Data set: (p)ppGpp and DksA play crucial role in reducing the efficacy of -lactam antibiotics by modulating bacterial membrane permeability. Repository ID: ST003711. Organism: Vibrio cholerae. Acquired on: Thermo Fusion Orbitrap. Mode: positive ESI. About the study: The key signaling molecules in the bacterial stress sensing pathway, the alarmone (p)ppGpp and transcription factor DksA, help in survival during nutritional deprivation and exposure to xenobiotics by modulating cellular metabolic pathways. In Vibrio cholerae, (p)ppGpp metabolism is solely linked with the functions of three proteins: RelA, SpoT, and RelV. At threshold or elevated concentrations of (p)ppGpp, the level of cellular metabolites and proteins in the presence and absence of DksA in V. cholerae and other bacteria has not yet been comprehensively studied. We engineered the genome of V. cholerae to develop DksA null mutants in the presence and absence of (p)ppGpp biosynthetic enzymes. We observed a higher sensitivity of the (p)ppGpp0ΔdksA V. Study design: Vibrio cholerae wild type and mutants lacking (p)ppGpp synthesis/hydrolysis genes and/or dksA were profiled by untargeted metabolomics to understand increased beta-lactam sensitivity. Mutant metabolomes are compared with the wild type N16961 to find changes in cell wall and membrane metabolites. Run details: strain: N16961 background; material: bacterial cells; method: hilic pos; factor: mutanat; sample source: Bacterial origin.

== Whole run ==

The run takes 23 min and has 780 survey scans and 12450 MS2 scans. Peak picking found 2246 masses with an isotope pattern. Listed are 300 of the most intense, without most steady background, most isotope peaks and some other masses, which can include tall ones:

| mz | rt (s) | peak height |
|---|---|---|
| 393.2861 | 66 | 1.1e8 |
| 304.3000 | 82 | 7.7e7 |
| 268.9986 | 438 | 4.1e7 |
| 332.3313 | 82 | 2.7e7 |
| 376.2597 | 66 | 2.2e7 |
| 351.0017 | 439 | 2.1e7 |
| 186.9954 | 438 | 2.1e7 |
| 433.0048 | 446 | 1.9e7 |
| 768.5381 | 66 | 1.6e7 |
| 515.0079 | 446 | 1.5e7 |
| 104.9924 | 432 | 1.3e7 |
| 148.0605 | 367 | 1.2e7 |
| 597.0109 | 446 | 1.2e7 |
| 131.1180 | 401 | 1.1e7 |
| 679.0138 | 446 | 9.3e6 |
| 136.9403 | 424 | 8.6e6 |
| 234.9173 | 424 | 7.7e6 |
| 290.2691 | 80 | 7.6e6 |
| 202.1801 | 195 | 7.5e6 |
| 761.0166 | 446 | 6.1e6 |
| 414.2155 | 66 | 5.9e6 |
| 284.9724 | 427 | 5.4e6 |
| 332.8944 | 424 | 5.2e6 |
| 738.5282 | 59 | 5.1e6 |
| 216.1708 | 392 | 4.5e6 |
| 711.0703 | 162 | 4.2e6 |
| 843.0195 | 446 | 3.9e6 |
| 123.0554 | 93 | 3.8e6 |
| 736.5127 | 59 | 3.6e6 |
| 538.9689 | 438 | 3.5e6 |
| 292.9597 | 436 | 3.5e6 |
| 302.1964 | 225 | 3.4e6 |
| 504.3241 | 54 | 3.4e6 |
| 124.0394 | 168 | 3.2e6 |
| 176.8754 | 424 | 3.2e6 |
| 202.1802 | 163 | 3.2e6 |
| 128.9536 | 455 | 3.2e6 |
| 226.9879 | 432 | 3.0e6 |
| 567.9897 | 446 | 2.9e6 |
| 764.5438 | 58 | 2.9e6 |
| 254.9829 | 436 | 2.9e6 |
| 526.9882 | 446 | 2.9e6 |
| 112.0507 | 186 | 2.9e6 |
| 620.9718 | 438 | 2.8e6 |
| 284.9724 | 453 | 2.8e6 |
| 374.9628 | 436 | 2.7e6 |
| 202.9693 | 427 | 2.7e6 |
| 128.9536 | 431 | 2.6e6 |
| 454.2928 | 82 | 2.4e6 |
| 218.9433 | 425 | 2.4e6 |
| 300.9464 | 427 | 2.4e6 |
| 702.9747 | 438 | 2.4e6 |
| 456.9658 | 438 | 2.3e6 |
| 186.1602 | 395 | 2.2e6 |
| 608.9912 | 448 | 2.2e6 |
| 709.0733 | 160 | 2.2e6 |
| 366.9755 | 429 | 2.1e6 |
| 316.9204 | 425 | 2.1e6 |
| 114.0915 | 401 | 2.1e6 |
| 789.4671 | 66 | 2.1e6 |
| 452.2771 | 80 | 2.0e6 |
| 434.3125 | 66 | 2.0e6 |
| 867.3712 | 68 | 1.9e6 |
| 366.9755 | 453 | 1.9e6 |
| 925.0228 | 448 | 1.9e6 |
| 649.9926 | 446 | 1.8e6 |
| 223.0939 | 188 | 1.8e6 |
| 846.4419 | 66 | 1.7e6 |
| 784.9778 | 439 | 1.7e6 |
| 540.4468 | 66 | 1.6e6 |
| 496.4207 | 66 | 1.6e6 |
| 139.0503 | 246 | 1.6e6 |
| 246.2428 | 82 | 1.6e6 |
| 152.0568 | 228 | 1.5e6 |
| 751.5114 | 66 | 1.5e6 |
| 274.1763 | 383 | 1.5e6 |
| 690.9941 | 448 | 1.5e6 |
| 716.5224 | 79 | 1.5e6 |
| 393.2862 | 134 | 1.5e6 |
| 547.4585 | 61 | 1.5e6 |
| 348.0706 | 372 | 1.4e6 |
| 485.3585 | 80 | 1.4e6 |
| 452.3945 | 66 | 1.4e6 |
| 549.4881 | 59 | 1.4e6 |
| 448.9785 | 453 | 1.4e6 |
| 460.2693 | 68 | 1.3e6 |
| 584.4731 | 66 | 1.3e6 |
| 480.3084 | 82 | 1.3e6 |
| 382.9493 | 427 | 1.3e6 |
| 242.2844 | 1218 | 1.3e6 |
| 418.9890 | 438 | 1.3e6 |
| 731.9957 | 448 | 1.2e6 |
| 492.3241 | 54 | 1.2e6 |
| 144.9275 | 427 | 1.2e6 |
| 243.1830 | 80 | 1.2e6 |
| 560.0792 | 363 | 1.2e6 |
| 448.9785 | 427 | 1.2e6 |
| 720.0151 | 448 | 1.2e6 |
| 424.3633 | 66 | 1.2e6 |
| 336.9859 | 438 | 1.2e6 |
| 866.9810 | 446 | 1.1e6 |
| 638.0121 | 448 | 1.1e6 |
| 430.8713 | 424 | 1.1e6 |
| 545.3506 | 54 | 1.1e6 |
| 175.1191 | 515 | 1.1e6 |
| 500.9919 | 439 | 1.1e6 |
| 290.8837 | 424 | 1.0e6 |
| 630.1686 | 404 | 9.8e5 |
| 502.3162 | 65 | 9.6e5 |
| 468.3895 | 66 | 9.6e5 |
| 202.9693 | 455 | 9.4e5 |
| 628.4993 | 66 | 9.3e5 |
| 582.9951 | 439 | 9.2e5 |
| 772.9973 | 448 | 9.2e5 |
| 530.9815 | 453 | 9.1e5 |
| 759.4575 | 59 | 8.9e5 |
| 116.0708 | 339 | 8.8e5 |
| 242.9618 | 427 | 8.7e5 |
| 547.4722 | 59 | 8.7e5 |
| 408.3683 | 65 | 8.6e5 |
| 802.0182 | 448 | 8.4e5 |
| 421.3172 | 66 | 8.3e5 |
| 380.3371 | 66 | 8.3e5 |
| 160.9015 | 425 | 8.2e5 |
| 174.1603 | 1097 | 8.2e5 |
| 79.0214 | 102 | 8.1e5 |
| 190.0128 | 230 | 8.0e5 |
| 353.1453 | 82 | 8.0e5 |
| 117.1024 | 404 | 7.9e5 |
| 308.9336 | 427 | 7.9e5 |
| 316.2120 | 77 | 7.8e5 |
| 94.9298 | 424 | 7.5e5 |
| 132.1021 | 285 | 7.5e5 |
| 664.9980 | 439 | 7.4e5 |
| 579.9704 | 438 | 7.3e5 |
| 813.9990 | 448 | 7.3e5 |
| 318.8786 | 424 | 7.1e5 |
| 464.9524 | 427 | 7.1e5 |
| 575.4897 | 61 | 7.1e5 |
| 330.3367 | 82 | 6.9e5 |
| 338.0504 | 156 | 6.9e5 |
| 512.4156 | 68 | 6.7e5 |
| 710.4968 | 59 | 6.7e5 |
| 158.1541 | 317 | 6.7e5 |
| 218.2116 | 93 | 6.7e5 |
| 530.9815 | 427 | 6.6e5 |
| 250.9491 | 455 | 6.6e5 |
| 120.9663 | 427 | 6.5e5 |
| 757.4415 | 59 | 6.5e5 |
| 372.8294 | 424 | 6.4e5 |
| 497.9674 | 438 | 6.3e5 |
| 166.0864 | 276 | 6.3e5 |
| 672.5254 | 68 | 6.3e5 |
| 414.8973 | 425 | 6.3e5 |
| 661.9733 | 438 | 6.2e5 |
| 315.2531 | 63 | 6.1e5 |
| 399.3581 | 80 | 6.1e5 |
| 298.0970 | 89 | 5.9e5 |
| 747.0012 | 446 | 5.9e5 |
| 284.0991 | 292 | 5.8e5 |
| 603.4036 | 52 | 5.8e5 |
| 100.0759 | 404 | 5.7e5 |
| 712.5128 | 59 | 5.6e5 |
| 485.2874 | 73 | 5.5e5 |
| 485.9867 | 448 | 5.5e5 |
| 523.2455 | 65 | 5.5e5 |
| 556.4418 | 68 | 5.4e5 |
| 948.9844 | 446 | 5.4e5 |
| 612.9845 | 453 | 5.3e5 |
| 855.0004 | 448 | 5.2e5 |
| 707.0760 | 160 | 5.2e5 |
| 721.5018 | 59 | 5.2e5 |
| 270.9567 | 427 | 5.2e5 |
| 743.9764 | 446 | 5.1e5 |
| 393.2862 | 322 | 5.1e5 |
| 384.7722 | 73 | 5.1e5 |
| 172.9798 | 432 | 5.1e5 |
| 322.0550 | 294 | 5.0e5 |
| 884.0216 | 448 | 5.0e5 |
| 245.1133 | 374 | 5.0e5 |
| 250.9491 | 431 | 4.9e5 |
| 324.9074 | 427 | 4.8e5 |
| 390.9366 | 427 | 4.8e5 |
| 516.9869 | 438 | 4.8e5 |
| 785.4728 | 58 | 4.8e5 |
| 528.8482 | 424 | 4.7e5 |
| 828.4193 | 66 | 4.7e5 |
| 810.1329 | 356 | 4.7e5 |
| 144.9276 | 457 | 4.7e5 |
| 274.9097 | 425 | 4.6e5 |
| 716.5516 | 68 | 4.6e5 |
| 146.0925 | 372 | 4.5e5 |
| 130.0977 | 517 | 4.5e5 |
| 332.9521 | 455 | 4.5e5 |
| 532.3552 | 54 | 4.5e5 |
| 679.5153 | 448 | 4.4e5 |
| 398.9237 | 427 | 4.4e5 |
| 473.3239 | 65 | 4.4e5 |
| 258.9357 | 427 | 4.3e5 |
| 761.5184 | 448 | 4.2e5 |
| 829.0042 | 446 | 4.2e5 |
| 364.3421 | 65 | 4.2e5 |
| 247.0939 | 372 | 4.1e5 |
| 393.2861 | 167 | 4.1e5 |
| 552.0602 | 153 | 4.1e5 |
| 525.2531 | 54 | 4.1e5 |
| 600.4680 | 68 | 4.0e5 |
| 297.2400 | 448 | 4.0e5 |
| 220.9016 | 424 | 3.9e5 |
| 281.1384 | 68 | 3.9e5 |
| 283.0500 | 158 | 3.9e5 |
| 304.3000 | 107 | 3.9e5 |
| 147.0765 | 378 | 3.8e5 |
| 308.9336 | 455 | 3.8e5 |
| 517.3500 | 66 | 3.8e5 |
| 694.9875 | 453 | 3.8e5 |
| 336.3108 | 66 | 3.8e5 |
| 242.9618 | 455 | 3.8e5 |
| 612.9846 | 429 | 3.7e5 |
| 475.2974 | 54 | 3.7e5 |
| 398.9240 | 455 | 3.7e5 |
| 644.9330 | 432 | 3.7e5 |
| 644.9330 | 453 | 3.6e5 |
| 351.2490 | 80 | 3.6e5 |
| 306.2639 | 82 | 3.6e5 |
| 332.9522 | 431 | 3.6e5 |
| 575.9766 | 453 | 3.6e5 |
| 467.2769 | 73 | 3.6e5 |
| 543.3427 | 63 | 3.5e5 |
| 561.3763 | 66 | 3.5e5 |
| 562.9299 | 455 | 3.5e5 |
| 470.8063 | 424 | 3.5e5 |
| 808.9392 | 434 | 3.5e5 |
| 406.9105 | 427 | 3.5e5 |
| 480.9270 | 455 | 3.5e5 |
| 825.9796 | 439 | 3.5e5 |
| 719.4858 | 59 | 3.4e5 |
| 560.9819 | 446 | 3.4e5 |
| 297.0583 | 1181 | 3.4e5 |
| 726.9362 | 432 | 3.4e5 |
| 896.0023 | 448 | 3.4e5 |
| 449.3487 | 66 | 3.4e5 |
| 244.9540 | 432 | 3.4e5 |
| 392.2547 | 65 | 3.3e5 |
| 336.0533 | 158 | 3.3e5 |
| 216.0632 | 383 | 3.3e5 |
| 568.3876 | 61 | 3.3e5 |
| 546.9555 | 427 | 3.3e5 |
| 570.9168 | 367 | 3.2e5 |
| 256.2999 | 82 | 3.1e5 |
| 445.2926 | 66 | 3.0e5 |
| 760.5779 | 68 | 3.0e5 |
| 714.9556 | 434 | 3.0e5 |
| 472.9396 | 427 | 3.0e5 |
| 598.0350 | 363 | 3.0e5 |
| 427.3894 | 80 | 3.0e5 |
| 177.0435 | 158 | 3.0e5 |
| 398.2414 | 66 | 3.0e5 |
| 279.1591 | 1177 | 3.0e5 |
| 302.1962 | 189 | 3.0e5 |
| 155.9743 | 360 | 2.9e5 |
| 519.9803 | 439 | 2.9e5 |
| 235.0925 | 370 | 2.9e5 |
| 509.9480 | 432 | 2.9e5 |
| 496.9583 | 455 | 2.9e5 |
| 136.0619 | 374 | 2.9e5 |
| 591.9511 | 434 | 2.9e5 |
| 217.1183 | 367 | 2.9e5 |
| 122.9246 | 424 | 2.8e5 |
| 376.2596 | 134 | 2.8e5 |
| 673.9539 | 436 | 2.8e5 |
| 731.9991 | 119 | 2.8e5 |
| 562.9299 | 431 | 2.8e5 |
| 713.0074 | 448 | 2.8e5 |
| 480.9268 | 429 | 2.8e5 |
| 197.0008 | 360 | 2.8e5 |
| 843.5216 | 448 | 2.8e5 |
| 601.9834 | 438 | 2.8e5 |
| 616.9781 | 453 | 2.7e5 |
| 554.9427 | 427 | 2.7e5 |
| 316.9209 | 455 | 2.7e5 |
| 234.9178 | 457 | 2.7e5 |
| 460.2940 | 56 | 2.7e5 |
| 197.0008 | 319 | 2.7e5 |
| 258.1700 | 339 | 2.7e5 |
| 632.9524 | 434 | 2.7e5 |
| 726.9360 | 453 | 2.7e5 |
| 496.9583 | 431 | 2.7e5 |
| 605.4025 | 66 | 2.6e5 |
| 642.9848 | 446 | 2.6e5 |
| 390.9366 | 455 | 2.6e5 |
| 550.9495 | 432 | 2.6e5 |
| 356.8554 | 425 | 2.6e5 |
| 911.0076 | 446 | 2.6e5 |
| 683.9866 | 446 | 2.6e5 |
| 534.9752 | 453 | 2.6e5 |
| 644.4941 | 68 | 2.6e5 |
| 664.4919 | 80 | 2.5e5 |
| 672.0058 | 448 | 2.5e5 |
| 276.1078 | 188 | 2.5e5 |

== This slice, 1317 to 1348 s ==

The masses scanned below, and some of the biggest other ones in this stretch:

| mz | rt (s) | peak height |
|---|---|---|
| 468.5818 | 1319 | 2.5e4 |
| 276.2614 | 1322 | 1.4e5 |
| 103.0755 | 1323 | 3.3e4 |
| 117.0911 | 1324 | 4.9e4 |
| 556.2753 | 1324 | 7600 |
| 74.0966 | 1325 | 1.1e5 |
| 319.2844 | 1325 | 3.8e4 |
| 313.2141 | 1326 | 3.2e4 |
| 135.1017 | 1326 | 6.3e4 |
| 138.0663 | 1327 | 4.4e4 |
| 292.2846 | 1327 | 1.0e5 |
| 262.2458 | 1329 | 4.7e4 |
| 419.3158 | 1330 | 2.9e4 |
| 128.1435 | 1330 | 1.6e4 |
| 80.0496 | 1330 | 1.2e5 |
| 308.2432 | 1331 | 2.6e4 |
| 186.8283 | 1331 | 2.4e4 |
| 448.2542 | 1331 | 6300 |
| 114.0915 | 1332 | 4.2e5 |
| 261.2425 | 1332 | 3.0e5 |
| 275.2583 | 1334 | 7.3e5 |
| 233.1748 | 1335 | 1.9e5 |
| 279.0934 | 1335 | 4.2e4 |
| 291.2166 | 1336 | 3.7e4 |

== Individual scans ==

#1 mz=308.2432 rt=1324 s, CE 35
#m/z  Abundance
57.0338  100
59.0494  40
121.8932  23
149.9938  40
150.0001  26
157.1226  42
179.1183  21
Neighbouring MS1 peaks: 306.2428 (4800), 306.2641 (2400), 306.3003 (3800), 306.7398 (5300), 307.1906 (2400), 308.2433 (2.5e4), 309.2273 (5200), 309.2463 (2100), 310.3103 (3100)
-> C15H34NO5+; most likely C15H30O5 as [M+NH4]+. No structure assigned. (p = 0.78).
Chance of each structure for C15H30O5 [M+NH4]+:
- C=CCOCC(C)OCC(C)OCC(C)OCC(C)O: 11%
- 2-[2-[2-(2-prop-2-enoxypropoxy)propoxy]propoxy]propan-1-ol, C=CCOC(C)COC(C)COC(C)COC(C)CO: 5%
- other: 84%
Peak formulas, by exact mass:
- m/z 57.0338 C3H5O+
- m/z 59.0494 C3H7O+
- m/z 157.1226 C9H17O2+

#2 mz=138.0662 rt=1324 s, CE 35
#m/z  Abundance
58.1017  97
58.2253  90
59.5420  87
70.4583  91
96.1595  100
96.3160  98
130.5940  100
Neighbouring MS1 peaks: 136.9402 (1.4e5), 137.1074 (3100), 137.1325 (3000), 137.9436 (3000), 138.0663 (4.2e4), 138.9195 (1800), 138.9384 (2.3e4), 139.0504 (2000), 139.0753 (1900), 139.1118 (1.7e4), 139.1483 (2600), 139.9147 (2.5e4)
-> Ion formula probably C6H8N3O+. This scan alone may not settle the call. Some main peaks are unassigned, so the spectrum may be mixed.

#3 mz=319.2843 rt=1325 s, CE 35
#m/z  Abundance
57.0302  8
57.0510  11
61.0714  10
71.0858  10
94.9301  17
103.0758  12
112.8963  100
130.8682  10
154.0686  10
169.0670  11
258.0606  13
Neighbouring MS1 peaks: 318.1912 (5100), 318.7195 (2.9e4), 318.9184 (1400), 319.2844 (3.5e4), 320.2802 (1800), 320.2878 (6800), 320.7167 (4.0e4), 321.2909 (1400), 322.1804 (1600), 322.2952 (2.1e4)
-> Formula: undetermined. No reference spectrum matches.

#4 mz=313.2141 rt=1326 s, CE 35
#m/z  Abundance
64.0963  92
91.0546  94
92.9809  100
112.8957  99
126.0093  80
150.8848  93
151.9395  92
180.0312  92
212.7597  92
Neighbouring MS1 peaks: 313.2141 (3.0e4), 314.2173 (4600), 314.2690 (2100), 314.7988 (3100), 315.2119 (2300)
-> Ion formula C16H34KO3+; adduct and structure open. Another ion of the same compound would help confirm this. Some main peaks are unassigned, so the spectrum may be mixed.

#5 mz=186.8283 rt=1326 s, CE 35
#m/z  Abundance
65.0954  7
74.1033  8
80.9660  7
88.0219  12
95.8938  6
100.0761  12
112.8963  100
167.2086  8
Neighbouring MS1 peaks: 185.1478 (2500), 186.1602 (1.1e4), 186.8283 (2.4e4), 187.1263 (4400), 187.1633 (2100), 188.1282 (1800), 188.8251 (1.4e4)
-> Reads as inorganic or metal-containing ion. This scan alone may not settle the call. (p = 0.78)

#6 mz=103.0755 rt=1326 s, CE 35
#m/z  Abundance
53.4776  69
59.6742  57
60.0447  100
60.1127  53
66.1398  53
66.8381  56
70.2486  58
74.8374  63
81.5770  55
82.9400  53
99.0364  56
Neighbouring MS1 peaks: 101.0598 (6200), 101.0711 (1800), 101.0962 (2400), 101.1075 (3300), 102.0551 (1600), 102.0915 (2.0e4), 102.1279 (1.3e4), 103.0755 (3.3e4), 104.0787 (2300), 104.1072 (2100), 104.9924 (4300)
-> C5H11O2+; most likely C5H10O2 as [M+H]+. No structure assigned. Some main peaks are unassigned, so the spectrum may be mixed.

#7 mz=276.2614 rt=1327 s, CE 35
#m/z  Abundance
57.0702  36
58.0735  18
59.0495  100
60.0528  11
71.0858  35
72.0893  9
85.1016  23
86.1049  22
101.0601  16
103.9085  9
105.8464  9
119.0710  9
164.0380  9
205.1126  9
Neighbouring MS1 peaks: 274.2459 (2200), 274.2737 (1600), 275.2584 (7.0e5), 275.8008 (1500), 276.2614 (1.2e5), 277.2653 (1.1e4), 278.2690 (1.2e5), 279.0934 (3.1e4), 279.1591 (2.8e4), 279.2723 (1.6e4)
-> C16H35O3+; most likely C16H34O3 as [M+H]+. No structure assigned. What was isolated is the M+1 isotope of that ion. (p = 0.91)

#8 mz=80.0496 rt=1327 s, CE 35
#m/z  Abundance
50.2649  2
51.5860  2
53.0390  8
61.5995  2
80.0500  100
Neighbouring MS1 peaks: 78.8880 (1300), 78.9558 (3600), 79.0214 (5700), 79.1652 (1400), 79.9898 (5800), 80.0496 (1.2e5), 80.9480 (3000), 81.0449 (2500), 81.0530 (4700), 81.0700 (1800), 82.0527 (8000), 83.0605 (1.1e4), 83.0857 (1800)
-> Ion formula C5H6N+; adduct and structure open. This scan alone may not settle the call. (p = 0.98).
Peak formulas, by exact mass:
- m/z 53.0390 C4H5+ loss of HCN
- m/z 80.0500 C5H6N+ (precursor)

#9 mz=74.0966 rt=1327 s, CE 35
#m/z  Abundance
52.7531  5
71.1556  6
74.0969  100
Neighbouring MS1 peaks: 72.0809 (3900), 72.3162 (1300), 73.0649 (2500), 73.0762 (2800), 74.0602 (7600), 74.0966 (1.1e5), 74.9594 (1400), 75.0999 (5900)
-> Ion formula C4H12N+; adduct and structure open. This scan alone may not settle the call.

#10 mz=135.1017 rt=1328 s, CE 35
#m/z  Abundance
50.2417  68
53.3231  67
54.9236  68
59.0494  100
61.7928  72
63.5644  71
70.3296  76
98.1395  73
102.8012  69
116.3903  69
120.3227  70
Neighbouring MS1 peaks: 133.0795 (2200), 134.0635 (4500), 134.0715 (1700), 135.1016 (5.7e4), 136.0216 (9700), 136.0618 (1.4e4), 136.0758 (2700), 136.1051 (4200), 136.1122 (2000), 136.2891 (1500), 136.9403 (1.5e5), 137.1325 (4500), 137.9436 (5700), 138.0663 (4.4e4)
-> Ion formula C6H15O3+; adduct and structure open. This scan alone may not settle the call. Some main peaks are unassigned, so the spectrum may be mixed.

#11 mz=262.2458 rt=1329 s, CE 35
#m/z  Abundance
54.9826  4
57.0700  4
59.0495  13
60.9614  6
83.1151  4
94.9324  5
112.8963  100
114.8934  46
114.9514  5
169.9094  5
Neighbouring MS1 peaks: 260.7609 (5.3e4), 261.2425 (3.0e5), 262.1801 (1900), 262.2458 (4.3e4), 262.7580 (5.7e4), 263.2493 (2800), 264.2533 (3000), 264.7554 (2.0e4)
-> Ion formula C15H33O3+; adduct and structure open. What was isolated is the M+1 isotope of that ion. The spectrum may be mixed.

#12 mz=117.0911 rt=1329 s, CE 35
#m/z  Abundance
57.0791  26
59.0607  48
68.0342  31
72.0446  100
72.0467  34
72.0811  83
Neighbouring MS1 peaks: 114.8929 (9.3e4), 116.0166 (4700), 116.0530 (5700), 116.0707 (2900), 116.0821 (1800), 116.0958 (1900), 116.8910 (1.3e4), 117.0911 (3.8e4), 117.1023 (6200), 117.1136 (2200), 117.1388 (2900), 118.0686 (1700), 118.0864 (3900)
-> Ion formula probably C6H13O2+. Some main peaks are unassigned, so the spectrum may be mixed.

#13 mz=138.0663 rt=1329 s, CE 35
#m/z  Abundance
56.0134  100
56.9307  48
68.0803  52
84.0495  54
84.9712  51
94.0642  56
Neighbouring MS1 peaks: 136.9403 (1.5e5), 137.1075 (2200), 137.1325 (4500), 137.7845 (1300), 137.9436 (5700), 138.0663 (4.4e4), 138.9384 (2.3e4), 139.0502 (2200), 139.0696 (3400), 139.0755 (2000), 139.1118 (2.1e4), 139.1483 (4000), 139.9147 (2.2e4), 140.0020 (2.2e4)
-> Ion formula probably C6H8N3O+. Some main peaks are unassigned, so the spectrum may be mixed.

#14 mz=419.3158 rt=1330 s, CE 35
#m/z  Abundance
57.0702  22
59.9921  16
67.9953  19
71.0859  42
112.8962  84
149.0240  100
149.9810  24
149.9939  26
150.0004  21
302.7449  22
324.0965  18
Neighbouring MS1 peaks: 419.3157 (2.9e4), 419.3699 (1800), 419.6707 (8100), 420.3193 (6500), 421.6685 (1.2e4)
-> Ion formula probably C26H43O4+. This scan alone may not settle the call. Some main peaks are unassigned, so the spectrum may be mixed.

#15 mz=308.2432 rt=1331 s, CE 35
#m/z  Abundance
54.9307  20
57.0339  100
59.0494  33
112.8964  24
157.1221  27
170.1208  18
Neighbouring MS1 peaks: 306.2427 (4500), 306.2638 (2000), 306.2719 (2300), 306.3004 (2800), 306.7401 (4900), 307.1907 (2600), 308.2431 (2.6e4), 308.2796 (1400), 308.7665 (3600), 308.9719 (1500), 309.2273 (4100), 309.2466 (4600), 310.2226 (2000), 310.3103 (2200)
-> Ion formula C15H34NO5+; adduct and structure open. Another ion of the same compound would help confirm this. (p = 0.92).
Peak formulas, by exact mass:
- m/z 57.0339 C3H5O+
- m/z 59.0494 C3H7O+
- m/z 157.1221 C9H17O2+

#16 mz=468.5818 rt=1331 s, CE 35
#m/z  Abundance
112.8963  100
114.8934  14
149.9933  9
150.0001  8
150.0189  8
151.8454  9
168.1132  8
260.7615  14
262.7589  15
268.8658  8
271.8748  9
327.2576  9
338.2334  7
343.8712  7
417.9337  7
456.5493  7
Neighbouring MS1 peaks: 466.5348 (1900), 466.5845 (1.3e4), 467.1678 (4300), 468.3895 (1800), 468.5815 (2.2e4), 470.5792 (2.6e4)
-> Reads as inorganic or metal-containing ion. (p = 0.80)

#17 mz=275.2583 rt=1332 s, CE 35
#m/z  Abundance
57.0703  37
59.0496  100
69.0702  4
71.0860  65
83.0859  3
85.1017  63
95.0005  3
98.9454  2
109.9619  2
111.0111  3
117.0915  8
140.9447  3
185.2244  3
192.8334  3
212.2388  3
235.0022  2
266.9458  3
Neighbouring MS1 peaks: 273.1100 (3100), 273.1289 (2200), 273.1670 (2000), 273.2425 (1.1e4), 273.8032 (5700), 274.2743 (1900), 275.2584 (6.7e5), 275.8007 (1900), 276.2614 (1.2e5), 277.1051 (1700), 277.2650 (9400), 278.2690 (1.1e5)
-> C16H35O3+; most likely C16H34O3 as [M+H]+. No structure assigned. (p = 0.99).
Chance of each structure for C16H34O3 [M+H]+:
- 1-(1-decoxypropan-2-yloxy)propan-2-ol, CCCCCCCCCCOCC(C)OCC(C)O: 11%
- CC(C)CCCC(C)CCOCC(C)OCC(C)O (in silico): 8%
- other: 81%
Peak formulas, by exact mass:
- m/z 57.0703 C4H9+
- m/z 59.0496 C3H7O+
- m/z 69.0702 C5H9+
- m/z 71.0860 C5H11+
- m/z 85.1017 C6H13+ loss of C10H22O3
- m/z 117.0915 C6H13O2+ loss of C10H22O

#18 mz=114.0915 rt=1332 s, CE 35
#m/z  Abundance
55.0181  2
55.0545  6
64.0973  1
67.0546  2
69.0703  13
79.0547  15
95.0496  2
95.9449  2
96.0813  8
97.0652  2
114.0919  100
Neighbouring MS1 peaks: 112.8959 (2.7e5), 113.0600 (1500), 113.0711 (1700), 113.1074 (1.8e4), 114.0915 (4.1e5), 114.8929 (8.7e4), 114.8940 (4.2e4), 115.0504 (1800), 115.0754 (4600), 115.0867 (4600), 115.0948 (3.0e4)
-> Ion formula C6H12NO+; adduct and structure open. (p = 1.00).
Peak formulas, by exact mass:
- m/z 55.0181 C3H3O+ loss of C3H9N
- m/z 55.0545 C4H7+ loss of C2H5NO
- m/z 67.0546 C5H7+ loss of CH5NO
- m/z 69.0703 C5H9+ loss of CH3NO
- m/z 79.0547 C6H7+ loss of H2O + NH3
- m/z 96.0813 C6H10N+ loss of H2O
- m/z 97.0652 C6H9O+ loss of NH3
- m/z 114.0919 C6H12NO+ (precursor)

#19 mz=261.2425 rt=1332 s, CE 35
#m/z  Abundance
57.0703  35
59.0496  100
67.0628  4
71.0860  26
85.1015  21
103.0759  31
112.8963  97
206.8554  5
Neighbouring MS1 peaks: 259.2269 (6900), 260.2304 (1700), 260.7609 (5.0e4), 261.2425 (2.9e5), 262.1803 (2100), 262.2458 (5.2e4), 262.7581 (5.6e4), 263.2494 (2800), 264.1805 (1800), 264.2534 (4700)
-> C15H33O3+; most likely C15H32O3 as [M+H]+. No structure assigned. (p = 0.97). Likely class: Organooxygen compounds.
Chance of each structure for C15H32O3 [M+H]+:
- 1-[2-(2-methoxyethoxy)ethoxy]decane, CCCCCCCCCCOCCOCCOC: 45%
- other: 55%
Peak formulas, by exact mass:
- m/z 57.0703 C4H9+
- m/z 59.0496 C3H7O+
- m/z 71.0860 C5H11+ loss of C10H22O3
- m/z 85.1015 C6H13+ loss of C9H20O3
- m/z 103.0759 C5H11O2+ loss of C10H22O

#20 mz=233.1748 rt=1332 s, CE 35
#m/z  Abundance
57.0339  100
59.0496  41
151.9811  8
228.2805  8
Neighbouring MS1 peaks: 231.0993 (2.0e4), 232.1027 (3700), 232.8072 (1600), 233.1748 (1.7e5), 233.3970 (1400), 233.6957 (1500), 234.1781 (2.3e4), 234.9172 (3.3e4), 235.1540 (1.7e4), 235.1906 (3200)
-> Ion formula C12H25O4+; adduct and structure open. (p = 0.97).
Chance of each structure:
- 3-[3-(3-prop-2-enoxypropoxy)propoxy]propan-1-ol, C=CCOCCCOCCCOCCCO as [M+H]+: 6%
- Tetrapropylene glycol, CC(O)COC(C)COC(C)COC(C)CO as [M+H-H2O]+: 6%
- CC=COC(C)COCC(C)OCC(C)O as [M+H]+ (in silico): 3%
- other: 85%
Peak formulas, by exact mass:
- m/z 57.0339 C3H5O+ loss of C9H20O3
- m/z 59.0496 C3H7O+ loss of C9H18O3

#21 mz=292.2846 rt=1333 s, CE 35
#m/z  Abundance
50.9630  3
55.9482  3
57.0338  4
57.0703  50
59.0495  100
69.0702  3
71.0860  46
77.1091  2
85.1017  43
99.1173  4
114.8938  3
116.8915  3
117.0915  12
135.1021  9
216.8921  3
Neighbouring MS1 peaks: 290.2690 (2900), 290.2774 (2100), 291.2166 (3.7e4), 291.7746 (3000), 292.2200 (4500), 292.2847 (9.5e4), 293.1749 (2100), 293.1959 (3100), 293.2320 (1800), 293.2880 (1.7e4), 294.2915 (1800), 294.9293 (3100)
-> C16H38NO3+; most likely C16H34O3 as [M+NH4]+. No structure assigned. (p = 0.95).
Peak formulas, by exact mass:
- m/z 57.0338 C3H5O+
- m/z 57.0703 C4H9+
- m/z 59.0495 C3H7O+
- m/z 71.0860 C5H11+
- m/z 85.1017 C6H13+
- m/z 117.0915 C6H13O2+
- m/z 135.1021 C6H15O3+ loss of C10H23N

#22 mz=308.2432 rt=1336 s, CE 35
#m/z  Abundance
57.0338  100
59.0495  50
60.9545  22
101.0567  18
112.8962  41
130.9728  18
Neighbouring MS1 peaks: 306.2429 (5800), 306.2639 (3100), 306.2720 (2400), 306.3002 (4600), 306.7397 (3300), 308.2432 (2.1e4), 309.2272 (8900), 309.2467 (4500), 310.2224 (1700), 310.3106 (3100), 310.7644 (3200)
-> Ion formula C15H34NO5+; adduct and structure open. Another ion of the same compound would help confirm this. (p = 0.92).
Peak formulas, by exact mass:
- m/z 57.0338 C3H5O+
- m/z 59.0495 C3H7O+

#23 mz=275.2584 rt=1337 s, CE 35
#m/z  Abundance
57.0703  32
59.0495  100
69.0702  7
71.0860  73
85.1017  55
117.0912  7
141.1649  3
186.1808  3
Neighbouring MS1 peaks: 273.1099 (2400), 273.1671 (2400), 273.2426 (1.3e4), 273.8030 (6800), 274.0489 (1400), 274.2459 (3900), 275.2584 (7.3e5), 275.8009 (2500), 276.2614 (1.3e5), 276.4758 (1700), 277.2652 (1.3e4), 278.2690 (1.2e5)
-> C16H35O3+; most likely C16H34O3 as [M+H]+. No structure assigned. (p = 0.99).
Chance of each structure for C16H34O3 [M+H]+:
- 1-(1-decoxypropan-2-yloxy)propan-2-ol, CCCCCCCCCCOCC(C)OCC(C)O: 11%
- CC(C)CCCC(C)CCOCC(C)OCC(C)O (in silico): 8%
- other: 81%
Peak formulas, by exact mass:
- m/z 57.0703 C4H9+
- m/z 59.0495 C3H7O+
- m/z 69.0702 C5H9+
- m/z 71.0860 C5H11+
- m/z 85.1017 C6H13+ loss of C10H22O3
- m/z 117.0912 C6H13O2+ loss of C10H22O

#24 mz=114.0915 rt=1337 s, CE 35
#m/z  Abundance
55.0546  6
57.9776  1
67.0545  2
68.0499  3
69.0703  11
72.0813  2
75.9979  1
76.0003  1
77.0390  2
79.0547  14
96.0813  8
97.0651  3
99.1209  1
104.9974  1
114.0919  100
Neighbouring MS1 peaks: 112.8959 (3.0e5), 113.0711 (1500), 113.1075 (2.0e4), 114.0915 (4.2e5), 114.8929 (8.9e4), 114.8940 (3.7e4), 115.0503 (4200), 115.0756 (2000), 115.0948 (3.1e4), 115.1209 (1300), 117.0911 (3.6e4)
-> Ion formula C6H12NO+; adduct and structure open. (p = 1.00).
Peak formulas, by exact mass:
- m/z 55.0546 C4H7+ loss of C2H5NO
- m/z 67.0545 C5H7+ loss of CH5NO
- m/z 68.0499 C4H6N+ loss of C2H6O
- m/z 69.0703 C5H9+ loss of CH3NO
- m/z 72.0813 C4H10N+ loss of C2H2O
- m/z 79.0547 C6H7+ loss of H2O + NH3
- m/z 96.0813 C6H10N+ loss of H2O
- m/z 97.0651 C6H9O+ loss of NH3
- m/z 114.0919 C6H12NO+ (precursor)

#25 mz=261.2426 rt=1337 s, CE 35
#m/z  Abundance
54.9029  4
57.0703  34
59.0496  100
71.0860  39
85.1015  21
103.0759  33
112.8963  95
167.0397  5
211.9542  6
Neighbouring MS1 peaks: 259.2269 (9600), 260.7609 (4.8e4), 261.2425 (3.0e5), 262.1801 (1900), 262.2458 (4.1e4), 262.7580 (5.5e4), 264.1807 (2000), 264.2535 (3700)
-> C15H33O3+; most likely C15H32O3 as [M+H]+. No structure assigned. (p = 0.96). Likely class: Organooxygen compounds.
Chance of each structure for C15H32O3 [M+H]+:
- 1-[2-(2-methoxyethoxy)ethoxy]decane, CCCCCCCCCCOCCOCCOC: 45%
- other: 55%
Peak formulas, by exact mass:
- m/z 57.0703 C4H9+
- m/z 59.0496 C3H7O+
- m/z 71.0860 C5H11+ loss of C10H22O3
- m/z 85.1015 C6H13+ loss of C9H20O3
- m/z 103.0759 C5H11O2+ loss of C10H22O

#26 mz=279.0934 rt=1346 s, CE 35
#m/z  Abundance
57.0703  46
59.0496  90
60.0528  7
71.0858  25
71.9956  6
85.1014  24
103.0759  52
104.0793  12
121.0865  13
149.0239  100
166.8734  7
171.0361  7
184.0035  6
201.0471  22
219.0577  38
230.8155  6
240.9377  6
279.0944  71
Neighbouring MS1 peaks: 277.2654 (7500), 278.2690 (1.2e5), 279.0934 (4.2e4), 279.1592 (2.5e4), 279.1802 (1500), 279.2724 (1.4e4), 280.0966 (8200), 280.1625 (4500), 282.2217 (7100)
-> Ion formula probably C18H16OP+.

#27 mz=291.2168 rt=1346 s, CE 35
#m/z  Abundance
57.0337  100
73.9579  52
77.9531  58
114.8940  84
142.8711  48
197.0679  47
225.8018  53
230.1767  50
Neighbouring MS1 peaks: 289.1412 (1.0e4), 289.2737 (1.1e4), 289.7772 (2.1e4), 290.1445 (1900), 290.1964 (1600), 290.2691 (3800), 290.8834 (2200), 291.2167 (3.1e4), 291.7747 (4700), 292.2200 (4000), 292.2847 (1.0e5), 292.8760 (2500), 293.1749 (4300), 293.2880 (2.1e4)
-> Ion formula probably C15H31O5+. Some main peaks are unassigned, so the spectrum may be mixed.

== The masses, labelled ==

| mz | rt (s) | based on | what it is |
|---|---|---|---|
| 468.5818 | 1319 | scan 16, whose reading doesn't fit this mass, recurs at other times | unknown (perhaps background, or a peak's tail) |
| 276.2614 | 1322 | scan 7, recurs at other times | perhaps an isotope peak of C16H35O3+ (perhaps background, or a peak's tail) |
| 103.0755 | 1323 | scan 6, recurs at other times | probably C5H10O2 [M+H]+ (the spectrum may be mixed) (perhaps background, or a peak's tail) |
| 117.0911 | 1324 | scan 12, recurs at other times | tentatively C6H13O2+ (the spectrum may be mixed) (perhaps background, or a peak's tail) |
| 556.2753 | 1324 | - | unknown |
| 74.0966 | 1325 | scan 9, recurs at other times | probably C4H12N+ (perhaps background, or a peak's tail) |
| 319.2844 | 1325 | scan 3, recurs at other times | unknown (perhaps background, or a peak's tail) |
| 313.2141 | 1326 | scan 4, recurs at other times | probably C16H34KO3+ (the spectrum may be mixed) (perhaps background, or a peak's tail) |
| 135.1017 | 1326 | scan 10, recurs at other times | probably C6H15O3+ (the spectrum may be mixed) (perhaps background, or a peak's tail) |
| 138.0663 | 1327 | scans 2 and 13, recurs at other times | tentatively C6H8N3O+ (the spectrum may be mixed) (perhaps background, or a peak's tail) |
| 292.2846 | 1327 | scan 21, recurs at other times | probably C16H34O3 [M+NH4]+ (perhaps background, or a peak's tail) |
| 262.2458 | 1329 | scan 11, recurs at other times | perhaps an isotope peak of C15H33O3+ (perhaps background, or a peak's tail) |
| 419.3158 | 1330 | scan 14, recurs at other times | tentatively C26H43O4+ (the spectrum may be mixed) (perhaps background, or a peak's tail) |
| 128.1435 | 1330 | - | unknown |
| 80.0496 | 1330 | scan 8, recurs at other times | probably C5H6N+ (perhaps background, or a peak's tail) |
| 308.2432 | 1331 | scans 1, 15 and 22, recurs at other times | probably C15H30O5 [M+NH4]+ (perhaps background, or a peak's tail) |
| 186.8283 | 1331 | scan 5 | probably an inorganic or metal-containing ion |
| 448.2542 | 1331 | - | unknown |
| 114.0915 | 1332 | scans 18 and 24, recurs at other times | C6H12NO+ (perhaps background, or a peak's tail) |
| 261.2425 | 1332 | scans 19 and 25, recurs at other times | probably C15H32O3 [M+H]+ (perhaps background, or a peak's tail) |
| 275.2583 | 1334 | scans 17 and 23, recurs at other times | probably C16H34O3 [M+H]+ (perhaps background, or a peak's tail) |
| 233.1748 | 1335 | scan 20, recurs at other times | C12H25O4+ (perhaps background, or a peak's tail) |
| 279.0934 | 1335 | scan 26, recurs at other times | tentatively C18H16OP+ (perhaps background, or a peak's tail) |
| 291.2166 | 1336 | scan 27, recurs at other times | tentatively C15H31O5+ (the spectrum may be mixed) (perhaps background, or a peak's tail) |